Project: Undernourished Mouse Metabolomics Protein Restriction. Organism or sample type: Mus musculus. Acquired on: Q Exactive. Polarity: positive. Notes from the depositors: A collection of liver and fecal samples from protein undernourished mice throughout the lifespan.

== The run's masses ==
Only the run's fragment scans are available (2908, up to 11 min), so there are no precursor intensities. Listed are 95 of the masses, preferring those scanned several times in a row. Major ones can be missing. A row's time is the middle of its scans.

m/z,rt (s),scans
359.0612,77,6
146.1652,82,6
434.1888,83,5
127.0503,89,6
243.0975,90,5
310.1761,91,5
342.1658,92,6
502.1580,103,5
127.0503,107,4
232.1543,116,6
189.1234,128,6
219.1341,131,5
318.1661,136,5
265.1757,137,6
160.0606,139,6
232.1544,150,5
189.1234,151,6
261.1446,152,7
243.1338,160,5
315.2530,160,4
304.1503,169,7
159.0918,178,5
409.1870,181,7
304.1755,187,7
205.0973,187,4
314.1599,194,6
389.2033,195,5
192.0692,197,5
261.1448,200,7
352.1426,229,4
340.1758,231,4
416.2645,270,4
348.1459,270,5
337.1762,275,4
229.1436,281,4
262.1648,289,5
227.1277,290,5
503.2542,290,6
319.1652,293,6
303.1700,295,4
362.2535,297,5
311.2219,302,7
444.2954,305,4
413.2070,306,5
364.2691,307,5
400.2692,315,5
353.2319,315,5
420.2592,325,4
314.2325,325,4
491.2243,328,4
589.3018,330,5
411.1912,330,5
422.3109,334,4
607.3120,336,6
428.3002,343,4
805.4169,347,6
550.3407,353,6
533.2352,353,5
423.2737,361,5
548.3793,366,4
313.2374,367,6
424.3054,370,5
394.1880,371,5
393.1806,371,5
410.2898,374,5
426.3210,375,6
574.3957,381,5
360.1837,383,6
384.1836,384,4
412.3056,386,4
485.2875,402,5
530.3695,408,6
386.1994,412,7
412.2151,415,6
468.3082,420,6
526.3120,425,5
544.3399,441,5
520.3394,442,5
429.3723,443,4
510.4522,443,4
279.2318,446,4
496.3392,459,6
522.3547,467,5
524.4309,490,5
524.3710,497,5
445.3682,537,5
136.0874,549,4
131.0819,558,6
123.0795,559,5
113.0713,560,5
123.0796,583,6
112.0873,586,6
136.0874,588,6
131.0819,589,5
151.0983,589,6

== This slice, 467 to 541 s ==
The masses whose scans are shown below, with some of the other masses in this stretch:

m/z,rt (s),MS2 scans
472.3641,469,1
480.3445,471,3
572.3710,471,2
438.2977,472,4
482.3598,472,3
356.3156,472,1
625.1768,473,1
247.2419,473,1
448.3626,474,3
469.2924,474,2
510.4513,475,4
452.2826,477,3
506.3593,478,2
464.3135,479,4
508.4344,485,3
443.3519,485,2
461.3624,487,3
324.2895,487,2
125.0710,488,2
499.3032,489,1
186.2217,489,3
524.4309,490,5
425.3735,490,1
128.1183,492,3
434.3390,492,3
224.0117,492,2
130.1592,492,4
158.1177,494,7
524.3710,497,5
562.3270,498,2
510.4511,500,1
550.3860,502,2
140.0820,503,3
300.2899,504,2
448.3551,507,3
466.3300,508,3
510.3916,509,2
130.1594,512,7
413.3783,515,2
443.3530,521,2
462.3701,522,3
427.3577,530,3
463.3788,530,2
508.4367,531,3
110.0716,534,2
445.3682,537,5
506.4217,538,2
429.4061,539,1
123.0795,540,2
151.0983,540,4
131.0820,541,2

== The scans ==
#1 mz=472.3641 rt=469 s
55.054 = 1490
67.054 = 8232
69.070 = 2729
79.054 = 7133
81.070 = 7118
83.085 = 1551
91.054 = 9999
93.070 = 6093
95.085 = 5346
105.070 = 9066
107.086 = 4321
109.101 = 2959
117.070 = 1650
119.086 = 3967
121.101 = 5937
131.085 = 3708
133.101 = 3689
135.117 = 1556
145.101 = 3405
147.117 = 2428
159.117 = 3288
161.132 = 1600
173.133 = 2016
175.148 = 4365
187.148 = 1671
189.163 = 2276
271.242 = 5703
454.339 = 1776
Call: Tentative formulas, best first: C26H50NO6+ 0.73. If C26H50NO6+: peaks explained: 189.163 C14H21+, 187.148 C14H19+, 175.148 C13H19+, 173.133 C13H17+, 161.132 C12H17+, 159.117 C12H15+, 147.117 C11H15+, 145.101 C11H13+, 135.117 C10H15+, 133.101 C10H13+, 131.085 C10H11+, 121.101 C9H13+, 119.086 C9H11+, 117.070 C9H9+, 109.101 C8H13+, 107.086 C8H11+, 105.070 C8H9+, 95.085 C7H11+, 93.070 C7H9+, 91.054 C7H7+, 83.085 C6H11+, 81.070 C6H9+, 79.054 C6H7+, 69.070 C5H9+, 67.054 C5H7+, 55.054 C4H7+.

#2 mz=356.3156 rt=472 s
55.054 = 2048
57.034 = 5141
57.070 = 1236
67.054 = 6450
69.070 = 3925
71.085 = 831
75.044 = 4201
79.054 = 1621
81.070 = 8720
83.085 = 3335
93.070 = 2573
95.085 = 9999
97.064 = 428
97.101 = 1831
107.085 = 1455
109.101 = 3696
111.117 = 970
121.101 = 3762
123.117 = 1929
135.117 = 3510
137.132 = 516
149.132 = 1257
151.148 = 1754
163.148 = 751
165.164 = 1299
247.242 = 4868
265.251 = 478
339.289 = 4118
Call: Ion C21H42NO3+, likely [M+NH4]+ of C21H38O3; structure open.
Peak formulas, by exact mass: 55.054 C4H7+; 57.034 C3H5O+; 57.070 C4H9+; 67.054 C5H7+; 69.070 C5H9+; 71.085 C5H11+; 75.044 C3H7O2+; 79.054 C6H7+; 81.070 C6H9+; 83.085 C6H11+; 93.070 C7H9+; 95.085 C7H11+; 97.064 C6H9O+; 97.101 C7H13+; 107.085 C8H11+; 109.101 C8H13+; 111.117 C8H15+; 121.101 C9H13+; 123.117 C9H15+; 135.117 C10H15+; 137.132 C10H17+; 149.132 C11H17+; 151.148 C11H19+; 163.148 C12H19+; 165.164 C12H21+; 247.242 C18H31+; 339.289 C21H39O3+

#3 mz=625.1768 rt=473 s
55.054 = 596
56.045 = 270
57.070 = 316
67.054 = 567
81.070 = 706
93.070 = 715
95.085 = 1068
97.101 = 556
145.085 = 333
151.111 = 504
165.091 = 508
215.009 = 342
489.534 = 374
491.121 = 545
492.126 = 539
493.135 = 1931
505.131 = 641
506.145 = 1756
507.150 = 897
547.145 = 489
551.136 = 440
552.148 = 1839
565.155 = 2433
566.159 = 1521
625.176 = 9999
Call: Mass differences fit C2H4O2 to 565.155, C5H8O4 to 493.135. Small ions: 97.101 C7H13+, 95.085 C7H11+, 93.070 C7H9+, 81.070 C6H9+, 67.054 C5H7+, 57.070 C4H9+, 55.054 C4H7+.

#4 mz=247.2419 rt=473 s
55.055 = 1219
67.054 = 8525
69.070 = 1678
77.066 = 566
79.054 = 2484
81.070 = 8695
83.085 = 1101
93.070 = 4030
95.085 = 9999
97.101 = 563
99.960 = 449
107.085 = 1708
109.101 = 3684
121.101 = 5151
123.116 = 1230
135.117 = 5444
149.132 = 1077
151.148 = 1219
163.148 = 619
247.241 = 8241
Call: The ion is C18H31+.
Peak formulas, by exact mass: 55.055 C4H7+; 67.054 C5H7+; 69.070 C5H9+; 79.054 C6H7+; 81.070 C6H9+; 83.085 C6H11+; 93.070 C7H9+; 95.085 C7H11+; 97.101 C7H13+; 107.085 C8H11+; 109.101 C8H13+; 121.101 C9H13+; 123.116 C9H15+; 135.117 C10H15+; 149.132 C11H17+; 151.148 C11H19+; 163.148 C12H19+; 247.241 C18H31+ (precursor)

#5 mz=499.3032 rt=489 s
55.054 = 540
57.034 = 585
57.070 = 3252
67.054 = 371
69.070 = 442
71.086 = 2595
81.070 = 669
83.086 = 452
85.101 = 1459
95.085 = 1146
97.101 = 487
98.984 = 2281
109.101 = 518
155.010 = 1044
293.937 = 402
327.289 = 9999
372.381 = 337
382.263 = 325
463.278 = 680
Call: A weak lead: LPG 17:0, C23H47O9P, [M+H]+.
Peak formulas, by exact mass: 55.054 C4H7+; 57.034 C3H5O+; 57.070 C4H9+; 69.070 C5H9+; 71.086 C5H11+; 81.070 C6H9+; 83.086 C6H11+; 85.101 C6H13+; 95.085 C7H11+; 97.101 C7H13+; 98.984 H4O4P+; 109.101 C8H13+; 155.010 C3H8O5P+; 327.289 C20H39O3+

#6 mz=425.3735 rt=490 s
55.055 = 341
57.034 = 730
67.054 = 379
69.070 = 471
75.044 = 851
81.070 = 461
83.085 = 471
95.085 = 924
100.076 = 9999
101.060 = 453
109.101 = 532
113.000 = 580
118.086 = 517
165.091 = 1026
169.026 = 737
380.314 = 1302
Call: Ion formula probably C25H49N2O3+.
Peak formulas, by exact mass: 57.034 C3H5O+; 69.070 C5H9+; 75.044 C3H7O2+; 81.070 C6H9+; 83.085 C6H11+; 95.085 C7H11+; 100.076 C5H10NO+; 101.060 C5H9O2+; 109.101 C8H13+; 118.086 C5H12NO2+; 165.091 C10H13O2+; 380.314 C23H42NO3+

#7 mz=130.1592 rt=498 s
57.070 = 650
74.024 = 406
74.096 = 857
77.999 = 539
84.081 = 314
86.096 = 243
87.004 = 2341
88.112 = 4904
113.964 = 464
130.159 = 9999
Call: The ion is C8H20N+.
Peak formulas, by exact mass: 57.070 C4H9+; 74.096 C4H12N+; 86.096 C5H12N+; 88.112 C5H14N+; 130.159 C8H20N+ (precursor)

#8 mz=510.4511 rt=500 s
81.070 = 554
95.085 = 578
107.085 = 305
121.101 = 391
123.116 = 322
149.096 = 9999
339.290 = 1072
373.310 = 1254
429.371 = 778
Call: Ion formula probably C31H60NO4+.
Peak formulas, by exact mass: 81.070 C6H9+; 95.085 C7H11+; 149.096 C10H13O+; 339.290 C21H39O3+; 429.371 C29H49O2+

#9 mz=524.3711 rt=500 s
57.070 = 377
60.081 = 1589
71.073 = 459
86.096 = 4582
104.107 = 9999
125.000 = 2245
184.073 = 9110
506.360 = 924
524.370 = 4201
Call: [M+H]+ of LPC 18:0, C26H54NO7P (rule-based lipid annotation).
Peak formulas, by exact mass: 60.081 C3H10N+; 86.096 C5H12N+; 104.107 C5H14NO+; 125.000 C2H6O4P+; 184.073 C5H15NO4P+; 506.360 C26H53NO6P+; 524.370 C26H55NO7P+ (precursor)

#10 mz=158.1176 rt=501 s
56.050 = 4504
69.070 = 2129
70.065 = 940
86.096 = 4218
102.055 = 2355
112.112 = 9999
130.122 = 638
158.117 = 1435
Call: Ion C8H16NO2+, likely [M+H]+ of C8H15NO2; structure open. Likely class: Carboxylic acids and derivatives.
Peak formulas, by exact mass: 56.050 C3H6N+; 69.070 C5H9+; 70.065 C4H8N+; 86.096 C5H12N+; 102.055 C4H8NO2+; 112.112 C7H14N+; 130.122 C7H16NO+; 158.117 C8H16NO2+ (precursor)
Possible structures for C8H15NO2 [M+H]+ (probability): 2-(ethenylamino)-4-methylpentanoic acid, C=CNC(CC(C)C)C(=O)O 13%; 2-methyl-4-(2-methylpropyl)-1,3-oxazolidin-5-one, CC(C)CC1NC(C)OC1=O 4%; other 83%

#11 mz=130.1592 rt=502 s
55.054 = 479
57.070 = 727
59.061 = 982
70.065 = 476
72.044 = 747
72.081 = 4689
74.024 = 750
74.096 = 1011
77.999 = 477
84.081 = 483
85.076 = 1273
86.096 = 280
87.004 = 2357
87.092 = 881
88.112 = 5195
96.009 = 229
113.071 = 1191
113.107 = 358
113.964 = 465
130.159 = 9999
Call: The ion is C8H20N+.
Peak formulas, by exact mass: 55.054 C4H7+; 57.070 C4H9+; 72.081 C4H10N+; 74.096 C4H12N+; 86.096 C5H12N+; 88.112 C5H14N+; 130.159 C8H20N+ (precursor)

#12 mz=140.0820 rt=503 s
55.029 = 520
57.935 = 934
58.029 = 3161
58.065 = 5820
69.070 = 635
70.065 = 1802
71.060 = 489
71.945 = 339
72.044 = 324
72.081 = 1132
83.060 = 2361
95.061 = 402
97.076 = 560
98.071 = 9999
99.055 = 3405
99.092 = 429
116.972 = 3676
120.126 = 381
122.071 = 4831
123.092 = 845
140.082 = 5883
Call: The ion is C6H10N3O+.
Peak formulas, by exact mass: 55.029 C2H3N2+; 58.029 C2H4NO+; 58.065 C3H8N+; 69.070 C5H9+; 70.065 C4H8N+; 71.060 C3H7N2+; 72.081 C4H10N+; 83.060 C4H7N2+; 95.061 C5H7N2+; 97.076 C5H9N2+; 98.071 C4H8N3+; 99.055 C4H7N2O+; 122.071 C6H8N3+; 140.082 C6H10N3O+ (precursor)

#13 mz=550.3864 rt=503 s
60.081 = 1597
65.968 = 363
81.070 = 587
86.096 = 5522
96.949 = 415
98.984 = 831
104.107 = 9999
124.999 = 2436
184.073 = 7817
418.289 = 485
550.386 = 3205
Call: Fragments are those of a lysophosphatidylcholine. Mass fits LPC 20:1, C28H56NO7P, as [M+H]+.
Peak formulas, by exact mass: 60.081 C3H10N+; 81.070 C6H9+; 86.096 C5H12N+; 98.984 H4O4P+; 104.107 C5H14NO+; 124.999 C2H6O4P+; 184.073 C5H15NO4P+; 550.386 C28H57NO7P+ (precursor)

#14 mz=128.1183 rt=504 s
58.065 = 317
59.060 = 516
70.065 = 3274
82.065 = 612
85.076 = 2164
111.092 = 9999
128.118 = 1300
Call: Ion C6H14N3+, likely [M+H]+ of C6H13N3; structure open.
Peak formulas, by exact mass: 59.060 C2H7N2+; 70.065 C4H8N+; 82.065 C5H8N+; 85.076 C4H9N2+; 111.092 C6H11N2+; 128.118 C6H14N3+ (precursor)
Possible structures for C6H13N3 [M+H]+ (probability): 2-(2-methyl-4,5-dihydroimidazol-1-yl)ethanamine, CC1=NCCN1CCN 23%; (2-methyl-1,4,5,6-tetrahydropyrimidin-6-yl)methanamine, CC1=NCCC(CN)N1 6%; 2,6-dimethyl-1,4,5,6-tetrahydropyrimidin-4-amine, CC1=NC(N)CC(C)N1 4%; other 67%

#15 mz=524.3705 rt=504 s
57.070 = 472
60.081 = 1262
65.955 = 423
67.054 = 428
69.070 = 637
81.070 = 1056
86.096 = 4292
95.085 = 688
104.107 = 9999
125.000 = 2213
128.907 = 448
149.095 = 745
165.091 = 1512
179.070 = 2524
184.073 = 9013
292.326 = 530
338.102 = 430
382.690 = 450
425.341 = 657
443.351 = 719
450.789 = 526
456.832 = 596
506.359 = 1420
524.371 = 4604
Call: Fragments are those of a lysophosphatidylcholine. Mass fits LPC 18:0, C26H54NO7P, as [M+H]+.
Peak formulas, by exact mass: 57.070 C4H9+; 60.081 C3H10N+; 67.054 C5H7+; 69.070 C5H9+; 81.070 C6H9+; 86.096 C5H12N+; 95.085 C7H11+; 104.107 C5H14NO+; 125.000 C2H6O4P+; 149.095 C10H13O+; 165.091 C10H13O2+; 179.070 C10H11O3+; 184.073 C5H15NO4P+; 506.359 C26H53NO6P+; 524.371 C26H55NO7P+ (precursor)

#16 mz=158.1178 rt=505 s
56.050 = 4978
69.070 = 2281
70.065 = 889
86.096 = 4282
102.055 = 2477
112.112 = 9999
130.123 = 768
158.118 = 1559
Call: Ion C8H16NO2+, likely [M+H]+ of C8H15NO2; structure open.
Peak formulas, by exact mass: 56.050 C3H6N+; 69.070 C5H9+; 70.065 C4H8N+; 86.096 C5H12N+; 102.055 C4H8NO2+; 112.112 C7H14N+; 130.123 C7H16NO+; 158.118 C8H16NO2+ (precursor)
Possible structures for C8H15NO2 [M+H]+ (probability): 2-(ethenylamino)-4-methylpentanoic acid, C=CNC(CC(C)C)C(=O)O 13%; 2-methyl-4-(2-methylpropyl)-1,3-oxazolidin-5-one, CC(C)CC1NC(C)OC1=O 4%; other 83%

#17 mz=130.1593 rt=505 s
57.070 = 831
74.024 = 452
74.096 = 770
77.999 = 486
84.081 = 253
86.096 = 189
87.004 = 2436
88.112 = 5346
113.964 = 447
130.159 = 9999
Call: The ion is C8H20N+.
Peak formulas, by exact mass: 57.070 C4H9+; 74.096 C4H12N+; 88.112 C5H14N+; 130.159 C8H20N+ (precursor)

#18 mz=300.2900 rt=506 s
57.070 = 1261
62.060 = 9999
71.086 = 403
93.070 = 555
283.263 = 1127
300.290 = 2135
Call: Level 3: NAE 16:0 | C18H37NO2 | [M+H]+.
Peak formulas, by exact mass: 57.070 C4H9+; 62.060 C2H8NO+; 71.086 C5H11+; 93.070 C7H9+; 283.263 C18H35O2+; 300.290 C18H38NO2+ (precursor)

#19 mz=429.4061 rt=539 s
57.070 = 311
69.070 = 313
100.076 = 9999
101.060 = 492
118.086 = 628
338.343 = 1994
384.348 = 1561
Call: Ion formula probably C25H53N2O3+. A better scan would help confirm this.
Peak formulas, by exact mass: 100.076 C5H10NO+; 101.060 C5H9O2+; 118.086 C5H12NO2+; 338.343 C22H44NO+; 384.348 C23H46NO3+

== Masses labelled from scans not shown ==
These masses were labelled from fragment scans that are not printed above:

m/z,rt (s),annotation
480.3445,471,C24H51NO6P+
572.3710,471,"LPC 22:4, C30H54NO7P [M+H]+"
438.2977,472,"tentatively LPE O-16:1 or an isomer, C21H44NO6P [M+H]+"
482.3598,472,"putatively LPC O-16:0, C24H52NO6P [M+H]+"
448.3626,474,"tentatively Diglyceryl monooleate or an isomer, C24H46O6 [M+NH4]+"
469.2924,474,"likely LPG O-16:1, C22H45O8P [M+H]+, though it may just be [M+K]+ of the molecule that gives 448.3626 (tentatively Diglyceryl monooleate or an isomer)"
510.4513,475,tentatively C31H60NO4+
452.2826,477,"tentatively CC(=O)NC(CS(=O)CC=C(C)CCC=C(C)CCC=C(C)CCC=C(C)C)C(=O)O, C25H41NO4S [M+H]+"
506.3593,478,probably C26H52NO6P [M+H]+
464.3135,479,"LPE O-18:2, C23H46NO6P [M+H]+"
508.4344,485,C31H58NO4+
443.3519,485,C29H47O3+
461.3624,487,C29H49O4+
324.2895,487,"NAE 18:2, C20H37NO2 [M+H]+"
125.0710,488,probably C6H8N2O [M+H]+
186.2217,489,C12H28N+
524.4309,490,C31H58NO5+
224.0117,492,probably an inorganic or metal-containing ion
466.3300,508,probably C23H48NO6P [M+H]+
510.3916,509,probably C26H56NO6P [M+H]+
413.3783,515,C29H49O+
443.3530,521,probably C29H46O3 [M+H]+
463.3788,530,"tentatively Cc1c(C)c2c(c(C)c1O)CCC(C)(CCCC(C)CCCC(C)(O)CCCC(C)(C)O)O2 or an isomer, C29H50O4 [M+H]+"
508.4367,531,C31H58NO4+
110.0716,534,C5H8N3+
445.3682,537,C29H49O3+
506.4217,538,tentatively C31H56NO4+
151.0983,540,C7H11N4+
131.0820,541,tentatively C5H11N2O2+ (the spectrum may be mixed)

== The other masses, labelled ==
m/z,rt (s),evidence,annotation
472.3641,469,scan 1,unknown
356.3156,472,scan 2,probably C21H38O3 [M+NH4]+
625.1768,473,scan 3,unknown
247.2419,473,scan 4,C18H31+
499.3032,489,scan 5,"tentatively LPG 17:0, C23H47O9P [M+H]+"
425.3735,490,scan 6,tentatively C25H49N2O3+
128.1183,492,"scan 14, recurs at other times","probably C6H13N3 [M+H]+ (perhaps background, or a peak's tail)"
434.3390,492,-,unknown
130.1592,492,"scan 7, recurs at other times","C8H20N+ (perhaps background, or a peak's tail)"
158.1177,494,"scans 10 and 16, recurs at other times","probably C8H15NO2 [M+H]+ (perhaps background, or a peak's tail)"
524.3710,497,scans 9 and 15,"LPC 18:0, C26H54NO7P [M+H]+"
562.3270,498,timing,probably [M+K]+ of the molecule that gives 524.3710 (LPC 18:0)
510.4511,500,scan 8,tentatively C31H60NO4+
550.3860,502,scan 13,"LPC 20:1, C28H56NO7P [M+H]+"
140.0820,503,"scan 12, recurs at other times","C6H10N3O+ (perhaps background, or a peak's tail)"
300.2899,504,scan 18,"NAE 16:0, C18H37NO2 [M+H]+"
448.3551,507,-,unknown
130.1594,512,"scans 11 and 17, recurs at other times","C8H20N+ (perhaps background, or a peak's tail)"
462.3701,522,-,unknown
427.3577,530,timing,probably [M+H-2H2O]+ of the molecule that gives 463.3788 (C29H50O4)
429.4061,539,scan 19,tentatively C25H53N2O3+
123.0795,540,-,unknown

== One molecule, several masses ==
- At 497 s, 2 masses probably come from one molecule, LPC 18:0 (C26H54NO7P): 524.3710 [M+H]+ and 562.3270 [M+K]+.
- At 530 s, 2 masses probably come from one molecule, tentatively Cc1c(C)c2c(c(C)c1O)CCC(C)(CCCC(C)CCCC(C)(O)CCCC(C)(C)O)O2 or an isomer (C29H50O4): 463.3788 [M+H]+ and 427.3577 [M+H-2H2O]+.